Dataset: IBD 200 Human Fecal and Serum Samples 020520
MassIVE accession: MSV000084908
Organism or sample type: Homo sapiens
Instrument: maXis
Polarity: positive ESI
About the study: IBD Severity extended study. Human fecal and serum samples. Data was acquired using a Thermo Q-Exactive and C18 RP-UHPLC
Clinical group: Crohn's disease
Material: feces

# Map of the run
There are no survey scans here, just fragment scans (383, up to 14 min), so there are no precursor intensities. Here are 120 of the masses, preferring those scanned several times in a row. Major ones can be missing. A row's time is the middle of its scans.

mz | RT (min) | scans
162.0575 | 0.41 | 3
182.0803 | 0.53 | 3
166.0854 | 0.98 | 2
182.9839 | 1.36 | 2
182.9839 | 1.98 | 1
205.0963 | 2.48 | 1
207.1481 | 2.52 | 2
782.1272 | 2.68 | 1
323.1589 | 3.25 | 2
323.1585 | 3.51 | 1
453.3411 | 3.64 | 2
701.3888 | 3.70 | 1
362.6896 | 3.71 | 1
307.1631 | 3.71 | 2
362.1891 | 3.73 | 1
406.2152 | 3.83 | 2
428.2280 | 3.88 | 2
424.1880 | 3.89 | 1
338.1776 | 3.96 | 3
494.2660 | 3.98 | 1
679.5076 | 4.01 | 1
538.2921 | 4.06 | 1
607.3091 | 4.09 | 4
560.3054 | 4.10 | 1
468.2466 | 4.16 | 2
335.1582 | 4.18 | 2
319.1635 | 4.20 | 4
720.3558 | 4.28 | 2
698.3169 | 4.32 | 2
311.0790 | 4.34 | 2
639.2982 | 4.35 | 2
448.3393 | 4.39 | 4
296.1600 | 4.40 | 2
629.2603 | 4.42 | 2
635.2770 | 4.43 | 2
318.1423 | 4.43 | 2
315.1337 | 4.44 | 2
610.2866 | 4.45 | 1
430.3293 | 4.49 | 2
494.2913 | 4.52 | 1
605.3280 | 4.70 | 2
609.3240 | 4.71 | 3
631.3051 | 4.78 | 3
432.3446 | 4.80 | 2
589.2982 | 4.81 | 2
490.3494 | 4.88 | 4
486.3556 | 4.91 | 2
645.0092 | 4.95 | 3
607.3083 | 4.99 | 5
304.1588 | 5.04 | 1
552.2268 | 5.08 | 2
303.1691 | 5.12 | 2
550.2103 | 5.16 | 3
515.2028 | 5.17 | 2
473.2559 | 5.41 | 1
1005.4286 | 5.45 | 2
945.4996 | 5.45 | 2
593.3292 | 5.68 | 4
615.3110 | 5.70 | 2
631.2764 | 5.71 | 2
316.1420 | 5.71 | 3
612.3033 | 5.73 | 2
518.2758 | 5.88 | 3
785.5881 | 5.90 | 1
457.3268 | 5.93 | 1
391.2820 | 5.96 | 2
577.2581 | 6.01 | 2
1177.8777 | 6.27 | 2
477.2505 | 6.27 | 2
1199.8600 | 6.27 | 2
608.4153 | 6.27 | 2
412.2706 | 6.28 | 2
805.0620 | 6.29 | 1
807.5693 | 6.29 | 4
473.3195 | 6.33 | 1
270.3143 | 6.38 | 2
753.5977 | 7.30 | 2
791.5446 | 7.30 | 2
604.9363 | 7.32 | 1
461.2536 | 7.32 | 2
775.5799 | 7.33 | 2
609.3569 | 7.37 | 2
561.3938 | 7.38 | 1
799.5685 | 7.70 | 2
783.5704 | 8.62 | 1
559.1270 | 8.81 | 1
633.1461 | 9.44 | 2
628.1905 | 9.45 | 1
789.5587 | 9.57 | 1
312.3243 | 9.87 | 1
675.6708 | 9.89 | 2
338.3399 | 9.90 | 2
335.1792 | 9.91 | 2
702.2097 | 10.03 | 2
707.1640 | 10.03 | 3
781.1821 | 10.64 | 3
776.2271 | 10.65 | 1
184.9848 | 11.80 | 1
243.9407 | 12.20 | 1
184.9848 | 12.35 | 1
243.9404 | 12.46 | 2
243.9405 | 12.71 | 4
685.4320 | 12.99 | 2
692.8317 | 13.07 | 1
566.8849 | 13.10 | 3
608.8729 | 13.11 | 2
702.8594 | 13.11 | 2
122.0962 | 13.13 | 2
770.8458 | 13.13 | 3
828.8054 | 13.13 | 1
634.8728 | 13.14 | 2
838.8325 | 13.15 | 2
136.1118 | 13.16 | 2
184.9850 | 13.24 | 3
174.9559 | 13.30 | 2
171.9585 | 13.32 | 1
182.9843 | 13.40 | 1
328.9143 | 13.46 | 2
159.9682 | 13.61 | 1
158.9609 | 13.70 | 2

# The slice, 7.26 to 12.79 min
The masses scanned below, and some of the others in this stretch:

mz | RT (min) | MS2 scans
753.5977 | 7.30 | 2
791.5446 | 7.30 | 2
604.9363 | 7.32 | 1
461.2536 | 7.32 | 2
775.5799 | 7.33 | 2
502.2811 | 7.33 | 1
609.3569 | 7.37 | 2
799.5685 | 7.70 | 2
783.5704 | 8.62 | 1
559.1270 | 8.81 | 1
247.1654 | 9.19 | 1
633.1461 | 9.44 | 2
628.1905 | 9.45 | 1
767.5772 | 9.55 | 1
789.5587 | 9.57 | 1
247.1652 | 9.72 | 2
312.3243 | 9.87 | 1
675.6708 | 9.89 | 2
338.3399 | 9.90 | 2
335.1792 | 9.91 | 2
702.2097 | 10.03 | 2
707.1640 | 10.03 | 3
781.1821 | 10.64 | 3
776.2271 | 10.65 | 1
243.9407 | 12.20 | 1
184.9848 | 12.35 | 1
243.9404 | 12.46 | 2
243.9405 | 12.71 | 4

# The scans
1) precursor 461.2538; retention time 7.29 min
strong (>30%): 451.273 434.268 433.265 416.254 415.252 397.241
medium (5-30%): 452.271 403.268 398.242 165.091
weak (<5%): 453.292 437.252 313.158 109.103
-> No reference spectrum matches. No confident formula. Precursor loses CH2O2 to 415.252, CH2O2 + H2O to 397.241.

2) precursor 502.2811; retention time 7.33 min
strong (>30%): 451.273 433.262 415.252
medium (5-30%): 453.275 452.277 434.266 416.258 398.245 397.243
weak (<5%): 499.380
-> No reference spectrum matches. Ranked ion formulas (unconfirmed): C25H44NO7S+ 0.61. Under C25H44NO7S+: assigned product ions: 433.262 C22H41O6S+, 415.252 C22H39O5S+.

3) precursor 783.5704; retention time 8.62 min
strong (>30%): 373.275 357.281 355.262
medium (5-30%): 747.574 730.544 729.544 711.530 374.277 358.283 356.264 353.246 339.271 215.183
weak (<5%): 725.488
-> Tentative composition C48H79O8+. This spectrum alone may not be enough to confirm it.

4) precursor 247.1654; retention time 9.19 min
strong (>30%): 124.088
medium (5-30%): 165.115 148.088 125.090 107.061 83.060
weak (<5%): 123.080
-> Fragments: 124.088 C6H10N3+, 107.061 C6H7N2+. Tentative composition C12H19N6+. Estimated probability 0.74.

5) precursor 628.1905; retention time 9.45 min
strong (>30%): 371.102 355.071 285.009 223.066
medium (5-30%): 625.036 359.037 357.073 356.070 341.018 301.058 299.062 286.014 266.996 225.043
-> Reads as siloxane background ion. Estimated probability 0.95.

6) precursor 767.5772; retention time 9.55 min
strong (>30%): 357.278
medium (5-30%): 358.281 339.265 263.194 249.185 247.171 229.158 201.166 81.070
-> Composition C48H79O7+; not identified further. This scan alone may not settle the call.

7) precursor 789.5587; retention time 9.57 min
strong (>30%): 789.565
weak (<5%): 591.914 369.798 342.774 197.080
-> Tentative composition C48H78NaO7+. Another ion of the same compound would help confirm this.

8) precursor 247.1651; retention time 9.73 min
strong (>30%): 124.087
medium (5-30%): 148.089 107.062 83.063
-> Tentative composition C12H19N6+. This scan alone may not settle the call. Estimated probability 0.82.

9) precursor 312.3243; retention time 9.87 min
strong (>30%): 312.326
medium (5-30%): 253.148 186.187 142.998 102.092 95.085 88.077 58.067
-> Peaks explained: 102.092 C5H12NO+, 88.077 C4H10NO+. Ion C20H42NO+, likely [M+H]+ of C20H41NO; structure open. Estimated probability 0.86.
Possible structures for C20H41NO [M+H]+ (probability):
- 16% N-nonylundecanamide, CCCCCCCCCCC(=O)NCCCCCCCCC
- 7% Icosanamide, CCCCCCCCCCCCCCCCCCCC(N)=O
- 4% N-octyldodecanamide, CCCCCCCCCCCC(=O)NCCCCCCCC
- 73% other

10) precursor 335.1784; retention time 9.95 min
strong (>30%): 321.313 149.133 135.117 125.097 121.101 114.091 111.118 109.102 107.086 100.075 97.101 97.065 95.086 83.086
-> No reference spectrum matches. Ranked ion formulas (unconfirmed): C14H27N2O7+ 0.09. Low-mass fragments fit 135.117 C10H15+, 121.101 C9H13+, 97.101 C7H13+, 95.086 C7H11+, 83.086 C6H11+.

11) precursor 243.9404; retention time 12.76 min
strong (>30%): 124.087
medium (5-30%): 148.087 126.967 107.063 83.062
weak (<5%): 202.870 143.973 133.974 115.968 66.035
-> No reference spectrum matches. No confident formula.

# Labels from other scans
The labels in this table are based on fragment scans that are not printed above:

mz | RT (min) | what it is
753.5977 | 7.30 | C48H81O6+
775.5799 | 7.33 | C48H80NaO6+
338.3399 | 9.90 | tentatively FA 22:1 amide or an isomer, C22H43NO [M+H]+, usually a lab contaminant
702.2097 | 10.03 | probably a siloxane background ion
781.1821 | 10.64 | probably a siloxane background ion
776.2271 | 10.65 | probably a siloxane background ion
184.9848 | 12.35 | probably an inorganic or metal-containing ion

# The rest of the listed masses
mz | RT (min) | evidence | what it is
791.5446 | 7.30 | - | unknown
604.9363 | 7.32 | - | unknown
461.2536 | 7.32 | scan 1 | unknown
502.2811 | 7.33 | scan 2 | unknown
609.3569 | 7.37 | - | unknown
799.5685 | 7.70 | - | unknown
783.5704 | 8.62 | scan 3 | tentatively C48H79O8+
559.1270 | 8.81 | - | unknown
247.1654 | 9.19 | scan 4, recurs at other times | tentatively C12H19N6+ (perhaps background, or a peak's tail)
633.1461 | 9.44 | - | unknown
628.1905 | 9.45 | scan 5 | probably a siloxane background ion
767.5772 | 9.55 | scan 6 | probably C48H79O7+
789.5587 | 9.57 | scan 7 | tentatively C48H78NaO7+
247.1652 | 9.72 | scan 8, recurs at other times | tentatively C12H19N6+ (perhaps background, or a peak's tail)
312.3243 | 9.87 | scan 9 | probably C20H41NO [M+H]+
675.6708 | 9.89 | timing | probably [2M+H]+ of the molecule that gives 338.3399 (tentatively FA 22:1 amide or an isomer), usually a lab contaminant
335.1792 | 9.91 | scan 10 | unknown
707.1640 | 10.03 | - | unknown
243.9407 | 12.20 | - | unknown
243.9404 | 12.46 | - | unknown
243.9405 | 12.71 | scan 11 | unknown

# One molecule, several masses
- At 9.90 min, 2 masses probably come from one molecule, tentatively FA 22:1 amide or an isomer (C22H43NO), usually a lab contaminant: 338.3399 [M+H]+ and 675.6708 [2M+H]+.